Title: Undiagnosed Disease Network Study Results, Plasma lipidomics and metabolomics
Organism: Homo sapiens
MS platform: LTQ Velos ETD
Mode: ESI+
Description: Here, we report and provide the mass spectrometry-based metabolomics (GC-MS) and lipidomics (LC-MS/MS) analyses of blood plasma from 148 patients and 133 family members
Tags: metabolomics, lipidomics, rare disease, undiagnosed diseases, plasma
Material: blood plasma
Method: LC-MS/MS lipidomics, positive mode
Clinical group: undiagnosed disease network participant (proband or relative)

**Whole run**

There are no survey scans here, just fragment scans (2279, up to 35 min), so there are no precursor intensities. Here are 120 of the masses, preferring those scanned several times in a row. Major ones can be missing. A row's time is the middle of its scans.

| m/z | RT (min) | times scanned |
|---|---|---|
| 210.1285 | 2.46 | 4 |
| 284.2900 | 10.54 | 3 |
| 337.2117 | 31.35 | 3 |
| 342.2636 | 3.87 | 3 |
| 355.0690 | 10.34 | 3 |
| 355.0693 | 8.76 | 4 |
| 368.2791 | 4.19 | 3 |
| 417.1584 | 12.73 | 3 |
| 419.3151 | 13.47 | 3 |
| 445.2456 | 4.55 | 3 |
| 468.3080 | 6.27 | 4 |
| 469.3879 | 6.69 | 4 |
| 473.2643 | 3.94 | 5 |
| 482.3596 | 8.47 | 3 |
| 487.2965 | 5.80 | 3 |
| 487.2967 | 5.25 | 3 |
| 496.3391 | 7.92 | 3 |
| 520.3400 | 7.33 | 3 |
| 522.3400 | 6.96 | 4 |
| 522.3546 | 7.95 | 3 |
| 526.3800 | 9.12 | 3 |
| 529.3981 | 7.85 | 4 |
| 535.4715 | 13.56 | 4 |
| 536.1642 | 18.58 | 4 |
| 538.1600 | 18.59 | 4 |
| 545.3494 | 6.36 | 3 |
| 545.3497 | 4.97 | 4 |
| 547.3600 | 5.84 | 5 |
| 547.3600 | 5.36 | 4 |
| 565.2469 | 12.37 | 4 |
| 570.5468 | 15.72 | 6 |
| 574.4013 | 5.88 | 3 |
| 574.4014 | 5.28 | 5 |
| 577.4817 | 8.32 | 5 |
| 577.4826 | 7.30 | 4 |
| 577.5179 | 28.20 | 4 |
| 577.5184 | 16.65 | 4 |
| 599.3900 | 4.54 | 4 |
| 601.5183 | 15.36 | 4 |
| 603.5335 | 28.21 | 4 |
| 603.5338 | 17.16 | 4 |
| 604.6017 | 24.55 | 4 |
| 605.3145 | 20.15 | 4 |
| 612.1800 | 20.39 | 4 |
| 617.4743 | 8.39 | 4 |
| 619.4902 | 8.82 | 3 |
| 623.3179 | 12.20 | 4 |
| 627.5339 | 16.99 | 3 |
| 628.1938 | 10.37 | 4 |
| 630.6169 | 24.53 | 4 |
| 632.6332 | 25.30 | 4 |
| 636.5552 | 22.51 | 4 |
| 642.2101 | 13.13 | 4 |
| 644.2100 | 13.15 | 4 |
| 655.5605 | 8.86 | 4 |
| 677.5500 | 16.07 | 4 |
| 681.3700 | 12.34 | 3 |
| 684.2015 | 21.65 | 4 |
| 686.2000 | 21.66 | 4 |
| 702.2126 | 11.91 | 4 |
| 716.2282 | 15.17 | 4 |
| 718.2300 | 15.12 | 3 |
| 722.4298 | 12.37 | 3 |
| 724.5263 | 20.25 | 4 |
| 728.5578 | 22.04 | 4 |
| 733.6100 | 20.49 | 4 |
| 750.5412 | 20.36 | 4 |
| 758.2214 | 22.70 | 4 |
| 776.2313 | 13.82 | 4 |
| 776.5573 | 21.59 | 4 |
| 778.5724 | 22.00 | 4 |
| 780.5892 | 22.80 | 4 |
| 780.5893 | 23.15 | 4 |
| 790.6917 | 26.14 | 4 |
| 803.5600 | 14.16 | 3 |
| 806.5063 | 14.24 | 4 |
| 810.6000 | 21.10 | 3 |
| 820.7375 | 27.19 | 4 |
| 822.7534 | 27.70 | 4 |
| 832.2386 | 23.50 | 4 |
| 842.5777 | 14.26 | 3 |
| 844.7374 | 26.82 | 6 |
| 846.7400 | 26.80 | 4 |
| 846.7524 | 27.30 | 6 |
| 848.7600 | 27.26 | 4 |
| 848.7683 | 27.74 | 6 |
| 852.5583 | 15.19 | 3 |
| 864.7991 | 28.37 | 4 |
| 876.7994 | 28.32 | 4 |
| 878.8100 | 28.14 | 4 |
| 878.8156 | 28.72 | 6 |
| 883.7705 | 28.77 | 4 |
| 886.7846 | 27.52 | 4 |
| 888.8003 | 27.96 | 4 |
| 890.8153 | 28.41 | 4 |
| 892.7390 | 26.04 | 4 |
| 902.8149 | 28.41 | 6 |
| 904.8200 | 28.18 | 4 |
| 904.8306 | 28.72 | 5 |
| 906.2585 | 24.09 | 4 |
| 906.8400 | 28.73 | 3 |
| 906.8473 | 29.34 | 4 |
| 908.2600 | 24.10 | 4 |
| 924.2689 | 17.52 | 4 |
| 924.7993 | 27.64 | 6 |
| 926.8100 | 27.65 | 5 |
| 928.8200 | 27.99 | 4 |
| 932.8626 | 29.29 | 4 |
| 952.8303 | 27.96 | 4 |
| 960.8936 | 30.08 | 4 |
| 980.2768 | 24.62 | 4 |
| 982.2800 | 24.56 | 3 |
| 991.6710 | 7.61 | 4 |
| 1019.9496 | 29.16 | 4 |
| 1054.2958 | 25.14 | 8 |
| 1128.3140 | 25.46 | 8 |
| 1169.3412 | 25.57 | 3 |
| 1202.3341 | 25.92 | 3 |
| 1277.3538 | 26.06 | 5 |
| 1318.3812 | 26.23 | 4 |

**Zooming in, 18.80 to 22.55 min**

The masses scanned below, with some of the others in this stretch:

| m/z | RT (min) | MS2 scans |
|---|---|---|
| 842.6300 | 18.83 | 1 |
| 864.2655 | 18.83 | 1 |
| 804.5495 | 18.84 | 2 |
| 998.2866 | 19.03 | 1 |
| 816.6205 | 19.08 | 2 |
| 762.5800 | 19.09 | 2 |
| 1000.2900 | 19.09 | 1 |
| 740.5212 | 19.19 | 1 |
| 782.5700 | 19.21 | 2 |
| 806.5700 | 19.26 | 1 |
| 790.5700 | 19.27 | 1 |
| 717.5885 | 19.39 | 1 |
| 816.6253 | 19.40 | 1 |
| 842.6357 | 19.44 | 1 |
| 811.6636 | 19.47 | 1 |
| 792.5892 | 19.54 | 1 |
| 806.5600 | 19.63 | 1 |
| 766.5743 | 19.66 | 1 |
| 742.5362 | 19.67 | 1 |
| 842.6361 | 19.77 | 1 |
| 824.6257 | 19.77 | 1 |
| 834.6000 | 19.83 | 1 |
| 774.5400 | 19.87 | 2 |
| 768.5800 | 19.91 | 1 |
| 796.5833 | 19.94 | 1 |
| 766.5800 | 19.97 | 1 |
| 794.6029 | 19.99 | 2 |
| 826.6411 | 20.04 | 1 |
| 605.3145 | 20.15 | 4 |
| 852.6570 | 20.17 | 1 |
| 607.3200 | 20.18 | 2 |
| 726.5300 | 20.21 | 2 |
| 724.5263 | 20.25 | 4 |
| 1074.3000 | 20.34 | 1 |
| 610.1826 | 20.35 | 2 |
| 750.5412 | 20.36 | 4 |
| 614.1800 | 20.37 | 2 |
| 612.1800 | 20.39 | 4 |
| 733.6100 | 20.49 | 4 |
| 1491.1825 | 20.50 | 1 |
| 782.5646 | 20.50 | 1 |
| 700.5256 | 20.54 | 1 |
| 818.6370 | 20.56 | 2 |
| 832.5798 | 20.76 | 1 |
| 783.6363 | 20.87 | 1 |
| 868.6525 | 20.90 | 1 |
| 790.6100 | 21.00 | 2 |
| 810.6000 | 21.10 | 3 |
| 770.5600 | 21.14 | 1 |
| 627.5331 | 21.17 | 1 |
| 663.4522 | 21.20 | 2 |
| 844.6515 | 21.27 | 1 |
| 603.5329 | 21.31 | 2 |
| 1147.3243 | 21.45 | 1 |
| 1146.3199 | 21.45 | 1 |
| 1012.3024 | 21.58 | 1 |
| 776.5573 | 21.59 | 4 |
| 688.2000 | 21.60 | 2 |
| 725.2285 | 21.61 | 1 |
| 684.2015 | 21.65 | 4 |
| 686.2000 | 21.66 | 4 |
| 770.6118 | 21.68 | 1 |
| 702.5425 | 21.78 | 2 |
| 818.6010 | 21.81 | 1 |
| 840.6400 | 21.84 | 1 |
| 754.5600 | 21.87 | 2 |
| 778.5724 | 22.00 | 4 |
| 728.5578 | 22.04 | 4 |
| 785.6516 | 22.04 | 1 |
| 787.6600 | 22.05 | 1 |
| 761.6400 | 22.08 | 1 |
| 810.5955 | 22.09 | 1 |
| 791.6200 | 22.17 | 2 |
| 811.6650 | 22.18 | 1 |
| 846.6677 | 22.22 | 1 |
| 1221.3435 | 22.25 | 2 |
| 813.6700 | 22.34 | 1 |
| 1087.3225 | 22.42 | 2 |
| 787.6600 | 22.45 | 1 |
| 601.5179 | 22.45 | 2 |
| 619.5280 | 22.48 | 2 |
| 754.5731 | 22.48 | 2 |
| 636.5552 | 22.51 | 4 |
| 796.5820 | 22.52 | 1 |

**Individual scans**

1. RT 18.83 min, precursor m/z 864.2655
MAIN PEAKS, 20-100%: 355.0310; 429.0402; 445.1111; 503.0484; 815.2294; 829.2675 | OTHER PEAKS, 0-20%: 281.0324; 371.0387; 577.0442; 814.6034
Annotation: Likely siloxane background ion. This scan alone may not settle the call. Estimated probability 0.93.

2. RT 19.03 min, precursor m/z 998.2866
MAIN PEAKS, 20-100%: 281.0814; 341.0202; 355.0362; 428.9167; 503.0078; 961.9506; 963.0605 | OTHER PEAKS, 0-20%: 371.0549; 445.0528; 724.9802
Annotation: Likely siloxane background ion. This scan alone may not settle the call. Estimated probability 0.93.

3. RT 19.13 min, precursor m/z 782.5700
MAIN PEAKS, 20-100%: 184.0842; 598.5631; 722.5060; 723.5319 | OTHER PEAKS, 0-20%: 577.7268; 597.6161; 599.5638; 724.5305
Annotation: Tentative composition C44H81NO8P+. This scan alone may not settle the call.

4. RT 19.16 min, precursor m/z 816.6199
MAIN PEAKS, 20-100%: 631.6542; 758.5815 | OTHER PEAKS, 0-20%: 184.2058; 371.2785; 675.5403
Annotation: Tentative composition C44H87N3O8P+. This ion alone may not settle the call. Estimated probability 0.56.
Peak formulas, by exact mass: m/z 184.2058 C12H26N+; m/z 758.5815 C41H81N3O7P+

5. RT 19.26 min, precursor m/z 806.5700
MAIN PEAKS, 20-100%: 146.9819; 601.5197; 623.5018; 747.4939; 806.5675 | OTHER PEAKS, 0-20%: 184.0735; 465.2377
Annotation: Likely the lipid PC 36:3 (C44H82NO8P, [M+Na]+). Estimated probability 0.84.
Peak formulas, by exact mass: m/z 146.9819 C2H5NaO4P+; m/z 601.5197 C39H69O4+; m/z 747.4939 C41H73NaO8P+; m/z 806.5675 C44H82NNaO8P+ precursor

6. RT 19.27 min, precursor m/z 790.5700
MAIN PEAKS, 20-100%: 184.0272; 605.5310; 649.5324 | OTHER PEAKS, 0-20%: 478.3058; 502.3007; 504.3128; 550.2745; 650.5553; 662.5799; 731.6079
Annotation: Tentative composition C46H81NO7P+. This scan alone may not settle the call.

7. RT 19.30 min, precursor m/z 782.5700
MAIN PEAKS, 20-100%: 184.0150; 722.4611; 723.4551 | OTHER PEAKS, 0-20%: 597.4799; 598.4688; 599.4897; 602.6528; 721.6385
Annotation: Tentative composition C44H81NO8P+. This scan alone may not settle the call.

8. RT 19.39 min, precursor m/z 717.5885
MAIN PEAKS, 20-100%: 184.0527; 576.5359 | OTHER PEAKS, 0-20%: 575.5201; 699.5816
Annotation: Tentative composition C40H82N2O6P+. Estimated probability 0.80.
Peak formulas, by exact mass: m/z 576.5359 C37H70NO3+; m/z 699.5816 C40H80N2O5P+

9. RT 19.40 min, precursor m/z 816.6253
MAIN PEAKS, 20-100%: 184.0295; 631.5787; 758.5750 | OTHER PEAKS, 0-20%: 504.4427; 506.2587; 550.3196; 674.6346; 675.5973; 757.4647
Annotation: Tentative composition C47H88NNaO6P+. This ion alone may not settle the call. Estimated probability 0.59.

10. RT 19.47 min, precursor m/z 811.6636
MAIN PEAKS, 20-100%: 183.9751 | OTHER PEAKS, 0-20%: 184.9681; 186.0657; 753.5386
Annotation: Tentative composition C47H92N2O6P+. This scan alone may not settle the call.

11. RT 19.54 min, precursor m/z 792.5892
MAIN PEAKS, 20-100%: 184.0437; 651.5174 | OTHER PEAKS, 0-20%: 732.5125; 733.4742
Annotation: Tentative composition C46H83NO7P+. Estimated probability 0.75. Class: Glycerophospholipids.

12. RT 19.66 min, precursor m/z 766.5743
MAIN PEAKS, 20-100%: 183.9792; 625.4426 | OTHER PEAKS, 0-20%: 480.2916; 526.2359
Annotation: A weak lead: PC 36:3, C44H82NO8P, [M+H-H2O]+. Estimated probability 0.64.

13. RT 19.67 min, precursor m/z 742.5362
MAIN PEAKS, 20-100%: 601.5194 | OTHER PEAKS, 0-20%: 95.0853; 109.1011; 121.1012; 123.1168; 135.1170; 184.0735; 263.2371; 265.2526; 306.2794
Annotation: The ion is C41H77NO8P+. Estimated probability 1.00. Class: Glycerophospholipids.
Peak formulas, by exact mass: m/z 95.0853 C7H11+; m/z 109.1011 C8H13+; m/z 121.1012 C9H13+; m/z 123.1168 C9H15+; m/z 135.1170 C10H15+; m/z 184.0735 C5H15NO4P+; m/z 263.2371 C18H31O+; m/z 265.2526 C18H33O+; m/z 306.2794 C20H36NO+; m/z 601.5194 C39H69O4+

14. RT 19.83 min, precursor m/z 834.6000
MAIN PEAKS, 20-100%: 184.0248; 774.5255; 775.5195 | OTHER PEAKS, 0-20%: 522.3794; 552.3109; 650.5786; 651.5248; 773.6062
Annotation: Tentative composition C48H85NO8P+. This scan alone may not settle the call.

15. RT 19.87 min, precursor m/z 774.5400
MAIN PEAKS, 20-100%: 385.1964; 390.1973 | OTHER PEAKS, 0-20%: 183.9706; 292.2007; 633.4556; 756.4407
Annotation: The ion is C45H77NO7P+. Estimated probability 0.97. Class: Glycerophospholipids. This scan alone may not settle the call.
Peak formulas, by exact mass: m/z 385.1964 C30H25+

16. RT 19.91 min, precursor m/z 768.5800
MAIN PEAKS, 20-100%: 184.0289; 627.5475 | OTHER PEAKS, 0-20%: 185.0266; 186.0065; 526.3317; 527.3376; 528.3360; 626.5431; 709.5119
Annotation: A weak lead: PC 36:3, C44H82NO8P, [M+H-H2O]+. The selected precursor is its M+2 isotope peak. Estimated probability 0.62.

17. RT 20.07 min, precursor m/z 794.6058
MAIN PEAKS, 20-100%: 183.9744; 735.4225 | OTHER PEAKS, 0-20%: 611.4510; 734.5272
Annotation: Tentative composition C46H85NO7P+. This scan alone may not settle the call. Some main peaks are unassigned, so the spectrum may be mixed.

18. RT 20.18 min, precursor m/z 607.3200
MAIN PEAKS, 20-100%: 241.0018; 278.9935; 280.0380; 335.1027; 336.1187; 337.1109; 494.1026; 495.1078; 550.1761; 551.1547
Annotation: Tentative composition C33H51O6P2+. The selected precursor is its M+2 isotope peak.

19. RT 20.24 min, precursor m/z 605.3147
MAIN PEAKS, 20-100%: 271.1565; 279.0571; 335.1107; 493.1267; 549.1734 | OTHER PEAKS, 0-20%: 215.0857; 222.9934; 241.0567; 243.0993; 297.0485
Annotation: The ion is C33H51O6P2+. This scan alone may not settle the call. Some main peaks are unassigned, so the spectrum may be mixed.

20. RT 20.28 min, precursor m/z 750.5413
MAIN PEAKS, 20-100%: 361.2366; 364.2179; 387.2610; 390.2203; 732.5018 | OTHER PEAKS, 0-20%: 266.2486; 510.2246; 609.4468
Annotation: Tentative composition C43H77NO7P+. This scan alone may not settle the call. Estimated probability 0.76.
Peak formulas, by exact mass: m/z 266.2486 C17H32NO+; m/z 361.2366 C22H33O4+

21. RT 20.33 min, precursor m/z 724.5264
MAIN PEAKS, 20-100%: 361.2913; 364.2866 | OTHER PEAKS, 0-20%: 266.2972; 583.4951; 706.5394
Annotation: Tentative composition C41H75NO7P+. This scan alone may not settle the call.

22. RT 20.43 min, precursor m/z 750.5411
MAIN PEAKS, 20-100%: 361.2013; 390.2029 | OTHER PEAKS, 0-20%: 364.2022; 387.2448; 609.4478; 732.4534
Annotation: Tentative composition C43H77NO7P+. Estimated probability 0.79. Class: Glycerophospholipids. This scan alone may not settle the call.
Peak formulas, by exact mass: m/z 390.2029 C18H33NO6P+

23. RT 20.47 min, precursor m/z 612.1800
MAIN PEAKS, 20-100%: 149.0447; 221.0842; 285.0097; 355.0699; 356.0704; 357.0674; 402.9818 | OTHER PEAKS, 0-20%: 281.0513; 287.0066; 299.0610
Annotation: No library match. No confident formula. Fragments with one fitting formula: 149.0447 C5H9O5+.

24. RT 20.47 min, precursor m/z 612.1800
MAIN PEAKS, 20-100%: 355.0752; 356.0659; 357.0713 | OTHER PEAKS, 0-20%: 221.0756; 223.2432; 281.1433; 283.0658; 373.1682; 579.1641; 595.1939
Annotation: Likely siloxane background ion. This scan alone may not settle the call. Estimated probability 0.93.

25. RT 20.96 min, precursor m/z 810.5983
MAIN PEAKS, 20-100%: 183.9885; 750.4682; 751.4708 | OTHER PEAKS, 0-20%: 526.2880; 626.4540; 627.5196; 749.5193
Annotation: Tentative composition C46H85NO8P+. This scan alone may not settle the call. Some main peaks are unassigned, so the spectrum may be mixed.

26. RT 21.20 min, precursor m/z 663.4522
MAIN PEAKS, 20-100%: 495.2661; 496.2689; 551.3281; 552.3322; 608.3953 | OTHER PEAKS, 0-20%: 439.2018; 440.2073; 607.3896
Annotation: Likely Tris(2,4-di-tert-butylphenyl)phosphate, CC(C)(C)c1ccc(OP(=O)(Oc2ccc(C(C)(C)C)cc2C(C)(C)C)Oc2ccc(C(C)(C)C)cc2C(C)(C)C)c(C(C)(C)C)c1 (C42H63O4P, [M+H]+).

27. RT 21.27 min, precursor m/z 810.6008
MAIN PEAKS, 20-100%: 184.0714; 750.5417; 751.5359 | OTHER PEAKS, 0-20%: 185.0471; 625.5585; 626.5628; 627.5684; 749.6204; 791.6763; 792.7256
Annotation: The ion is C46H85NO8P+.

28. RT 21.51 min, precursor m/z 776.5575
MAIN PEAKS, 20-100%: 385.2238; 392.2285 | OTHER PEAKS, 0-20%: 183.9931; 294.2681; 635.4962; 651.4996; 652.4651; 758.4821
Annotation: The ion is C45H79NO7P+. This scan alone may not settle the call.

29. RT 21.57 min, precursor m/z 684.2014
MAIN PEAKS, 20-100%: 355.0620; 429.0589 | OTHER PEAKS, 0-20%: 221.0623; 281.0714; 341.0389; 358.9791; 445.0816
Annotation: Likely siloxane background ion. This scan alone may not settle the call. Estimated probability 0.93.

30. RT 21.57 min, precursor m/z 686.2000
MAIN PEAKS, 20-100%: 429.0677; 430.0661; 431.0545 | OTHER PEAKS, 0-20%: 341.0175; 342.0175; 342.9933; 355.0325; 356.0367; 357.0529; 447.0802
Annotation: Likely siloxane background ion. This scan alone may not settle the call. Estimated probability 0.93.

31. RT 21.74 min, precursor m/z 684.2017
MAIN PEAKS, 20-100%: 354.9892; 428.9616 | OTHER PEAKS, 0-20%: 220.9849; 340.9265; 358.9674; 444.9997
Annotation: Likely siloxane background ion. This scan alone may not settle the call. Estimated probability 0.93.

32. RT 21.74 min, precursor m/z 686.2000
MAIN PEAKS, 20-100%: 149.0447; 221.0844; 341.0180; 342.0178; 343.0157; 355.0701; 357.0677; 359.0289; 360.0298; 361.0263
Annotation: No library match. No confident formula. Fragments with one fitting formula: 149.0447 C5H9O5+.

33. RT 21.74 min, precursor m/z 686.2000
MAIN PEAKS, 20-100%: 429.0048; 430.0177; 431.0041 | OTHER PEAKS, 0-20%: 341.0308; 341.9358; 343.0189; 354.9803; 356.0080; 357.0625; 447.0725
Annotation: Likely siloxane background ion. This scan alone may not settle the call. Estimated probability 0.93.

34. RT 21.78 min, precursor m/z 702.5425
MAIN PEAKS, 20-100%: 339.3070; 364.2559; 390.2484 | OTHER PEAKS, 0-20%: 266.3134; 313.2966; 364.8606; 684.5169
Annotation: Tentative composition C39H77NO7P+.

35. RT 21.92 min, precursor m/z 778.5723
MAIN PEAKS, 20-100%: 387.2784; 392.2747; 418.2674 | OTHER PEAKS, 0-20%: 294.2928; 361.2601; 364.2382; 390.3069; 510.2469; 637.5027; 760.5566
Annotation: Tentative composition C45H81NO7P+. This scan alone may not settle the call.

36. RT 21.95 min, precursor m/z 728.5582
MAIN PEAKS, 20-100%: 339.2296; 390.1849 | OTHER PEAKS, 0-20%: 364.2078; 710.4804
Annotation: Tentative composition C41H79NO7P+.

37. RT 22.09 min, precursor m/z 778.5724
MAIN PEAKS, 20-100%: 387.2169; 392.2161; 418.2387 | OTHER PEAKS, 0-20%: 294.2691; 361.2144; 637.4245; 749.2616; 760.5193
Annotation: The ion is C45H81NO7P+. This scan alone may not settle the call.

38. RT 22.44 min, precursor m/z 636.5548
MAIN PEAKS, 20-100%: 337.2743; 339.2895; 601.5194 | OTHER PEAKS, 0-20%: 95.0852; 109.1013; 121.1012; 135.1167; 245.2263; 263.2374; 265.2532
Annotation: [M+NH4]+ of DG 18:1_18:2, C39H70O5 (rule-based lipid annotation).
Peak formulas, by exact mass: m/z 95.0852 C7H11+; m/z 109.1013 C8H13+; m/z 121.1012 C9H13+; m/z 135.1167 C10H15+; m/z 245.2263 C18H29+; m/z 263.2374 C18H31O+; m/z 265.2532 C18H33O+; m/z 337.2743 C21H37O3+; m/z 339.2895 C21H39O3+; m/z 601.5194 C39H69O4+

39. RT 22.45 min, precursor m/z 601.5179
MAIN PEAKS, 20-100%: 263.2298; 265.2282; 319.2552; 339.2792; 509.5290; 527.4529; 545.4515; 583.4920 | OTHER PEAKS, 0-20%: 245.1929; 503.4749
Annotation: Comes out with scan 38, and together they fit one molecule, C39H70O5, as [M+NH4]+ there and [M+H-H2O]+ here. The ion is then C39H69O4+.

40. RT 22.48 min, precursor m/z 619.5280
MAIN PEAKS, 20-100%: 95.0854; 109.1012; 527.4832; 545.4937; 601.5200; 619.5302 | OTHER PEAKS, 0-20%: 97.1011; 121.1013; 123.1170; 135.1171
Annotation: Elutes with scan 38, and the two masses fit one molecule, C39H70O5, as [M+NH4]+ there and [M+H]+ here. So this ion is probably C39H71O5+.
Peak formulas, by exact mass: m/z 95.0854 C7H11+; m/z 97.1011 C7H13+; m/z 109.1012 C8H13+; m/z 121.1013 C9H13+; m/z 123.1170 C9H15+; m/z 135.1171 C10H15+; m/z 527.4832 C36H63O2+; m/z 545.4937 C36H65O3+; m/z 601.5200 C39H69O4+; m/z 619.5302 C39H71O5+ precursor

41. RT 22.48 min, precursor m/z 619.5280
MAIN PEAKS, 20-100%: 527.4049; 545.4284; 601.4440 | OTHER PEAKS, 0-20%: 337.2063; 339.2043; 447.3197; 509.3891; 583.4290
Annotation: Comes out with scan 38, and together they fit one molecule, C39H70O5, as [M+NH4]+ there and [M+H]+ here. The ion is then C39H71O5+.

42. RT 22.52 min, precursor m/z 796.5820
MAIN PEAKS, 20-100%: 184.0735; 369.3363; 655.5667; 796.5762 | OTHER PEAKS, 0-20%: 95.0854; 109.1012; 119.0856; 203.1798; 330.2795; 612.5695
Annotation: The ion is C45H83NO8P+. Estimated probability 0.99. Class: Glycerophospholipids.
Peak formulas, by exact mass: m/z 95.0854 C7H11+; m/z 109.1012 C8H13+; m/z 119.0856 C9H11+; m/z 184.0735 C5H15NO4P+; m/z 203.1798 C15H23+; m/z 330.2795 C22H36NO+; m/z 369.3363 C23H45O3+; m/z 655.5667 C43H75O4+; m/z 796.5762 C45H83NO8P+ precursor

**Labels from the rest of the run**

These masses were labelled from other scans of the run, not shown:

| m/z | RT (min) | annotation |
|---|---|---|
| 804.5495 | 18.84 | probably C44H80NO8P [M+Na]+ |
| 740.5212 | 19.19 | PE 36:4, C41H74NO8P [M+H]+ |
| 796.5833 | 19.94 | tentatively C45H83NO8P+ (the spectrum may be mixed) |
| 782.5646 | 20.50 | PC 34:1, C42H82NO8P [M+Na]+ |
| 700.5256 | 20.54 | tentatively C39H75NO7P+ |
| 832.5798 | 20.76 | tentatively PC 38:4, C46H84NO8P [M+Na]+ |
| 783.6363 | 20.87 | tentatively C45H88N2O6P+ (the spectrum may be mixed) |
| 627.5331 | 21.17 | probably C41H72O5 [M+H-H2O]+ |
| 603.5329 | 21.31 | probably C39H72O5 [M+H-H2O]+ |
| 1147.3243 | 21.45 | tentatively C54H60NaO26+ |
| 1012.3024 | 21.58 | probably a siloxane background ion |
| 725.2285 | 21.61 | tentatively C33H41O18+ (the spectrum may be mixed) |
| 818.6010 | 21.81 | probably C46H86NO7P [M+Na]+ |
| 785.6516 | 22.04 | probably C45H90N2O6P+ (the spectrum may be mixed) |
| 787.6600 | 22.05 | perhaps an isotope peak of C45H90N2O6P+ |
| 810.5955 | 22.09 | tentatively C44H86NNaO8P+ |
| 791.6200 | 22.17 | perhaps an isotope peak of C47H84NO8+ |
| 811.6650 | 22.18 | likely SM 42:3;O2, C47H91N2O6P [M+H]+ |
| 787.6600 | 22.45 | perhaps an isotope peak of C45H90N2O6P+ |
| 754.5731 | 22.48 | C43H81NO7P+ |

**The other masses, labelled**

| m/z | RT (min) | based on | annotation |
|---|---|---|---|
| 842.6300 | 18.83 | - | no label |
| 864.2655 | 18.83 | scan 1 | probably a siloxane background ion |
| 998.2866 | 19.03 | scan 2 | probably a siloxane background ion |
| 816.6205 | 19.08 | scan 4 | tentatively C44H87N3O8P+ |
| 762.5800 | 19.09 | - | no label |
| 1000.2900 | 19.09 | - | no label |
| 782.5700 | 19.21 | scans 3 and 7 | tentatively C44H81NO8P+ |
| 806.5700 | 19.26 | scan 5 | likely PC 36:3, C44H82NO8P [M+Na]+ |
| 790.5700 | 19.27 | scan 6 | tentatively C46H81NO7P+ |
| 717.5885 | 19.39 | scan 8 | tentatively C40H82N2O6P+ |
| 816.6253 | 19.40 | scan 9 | tentatively C47H88NNaO6P+ |
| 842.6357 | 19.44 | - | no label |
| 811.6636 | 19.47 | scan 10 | tentatively C47H92N2O6P+ |
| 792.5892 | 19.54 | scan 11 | tentatively C46H83NO7P+ |
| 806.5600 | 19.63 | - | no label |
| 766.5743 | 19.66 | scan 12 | tentatively PC 36:3, C44H82NO8P [M+H-H2O]+ |
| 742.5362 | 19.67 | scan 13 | C41H77NO8P+ |
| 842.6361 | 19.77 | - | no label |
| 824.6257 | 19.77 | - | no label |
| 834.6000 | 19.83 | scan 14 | tentatively C48H85NO8P+ |
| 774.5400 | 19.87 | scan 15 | probably C45H77NO7P+ |
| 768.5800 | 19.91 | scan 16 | perhaps an isotope peak of C44H81NO7P+ |
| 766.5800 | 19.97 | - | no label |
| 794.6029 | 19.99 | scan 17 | tentatively C46H85NO7P+ (the spectrum may be mixed) |
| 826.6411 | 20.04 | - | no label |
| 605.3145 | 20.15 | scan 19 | probably C33H51O6P2+ (the spectrum may be mixed) |
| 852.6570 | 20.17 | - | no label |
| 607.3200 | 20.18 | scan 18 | perhaps an isotope peak of C33H51O6P2+ |
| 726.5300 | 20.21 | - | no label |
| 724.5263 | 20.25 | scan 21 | tentatively C41H75NO7P+ |
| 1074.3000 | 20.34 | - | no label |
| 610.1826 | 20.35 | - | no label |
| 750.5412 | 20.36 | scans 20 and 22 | tentatively C43H77NO7P+ |
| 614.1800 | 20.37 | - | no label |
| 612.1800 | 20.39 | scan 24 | probably a siloxane background ion |
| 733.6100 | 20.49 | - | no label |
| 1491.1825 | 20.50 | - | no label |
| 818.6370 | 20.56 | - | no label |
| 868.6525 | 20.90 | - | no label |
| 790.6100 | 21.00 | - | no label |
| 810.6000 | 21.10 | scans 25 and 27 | tentatively C46H85NO8P+ (the spectrum may be mixed) |
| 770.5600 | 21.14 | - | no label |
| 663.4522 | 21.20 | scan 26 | likely Tris(2,4-di-tert-butylphenyl)phosphate, C42H63O4P [M+H]+, usually a lab contaminant |
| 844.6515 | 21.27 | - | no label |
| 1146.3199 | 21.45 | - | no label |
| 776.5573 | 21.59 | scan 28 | probably C45H79NO7P+ |
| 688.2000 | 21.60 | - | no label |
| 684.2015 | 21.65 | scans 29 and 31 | probably a siloxane background ion |
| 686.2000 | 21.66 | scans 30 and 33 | probably a siloxane background ion |
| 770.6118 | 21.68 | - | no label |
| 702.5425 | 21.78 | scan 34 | tentatively C39H77NO7P+ |
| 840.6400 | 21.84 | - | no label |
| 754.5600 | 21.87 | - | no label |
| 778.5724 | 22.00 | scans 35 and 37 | tentatively C45H81NO7P+ |
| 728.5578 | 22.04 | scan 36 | tentatively C41H79NO7P+ |
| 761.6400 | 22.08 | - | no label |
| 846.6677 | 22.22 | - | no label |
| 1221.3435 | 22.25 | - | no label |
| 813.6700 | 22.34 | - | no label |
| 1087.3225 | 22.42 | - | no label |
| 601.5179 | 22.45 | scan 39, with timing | probably [M+H-H2O]+ of the molecule that gives 636.5552 (DG 18:1_18:2) |
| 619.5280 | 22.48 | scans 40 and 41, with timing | probably [M+H]+ of the molecule that gives 636.5552 (DG 18:1_18:2) |
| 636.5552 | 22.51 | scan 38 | DG 18:1_18:2, C39H70O5 [M+NH4]+ |
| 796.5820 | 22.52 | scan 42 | C45H83NO8P+ |

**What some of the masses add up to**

- At 22.51 min, 3 masses probably come from one molecule, DG 18:1_18:2 (C39H70O5): 636.5552 [M+NH4]+, 619.5280 [M+H]+ and 601.5179 [M+H-H2O]+.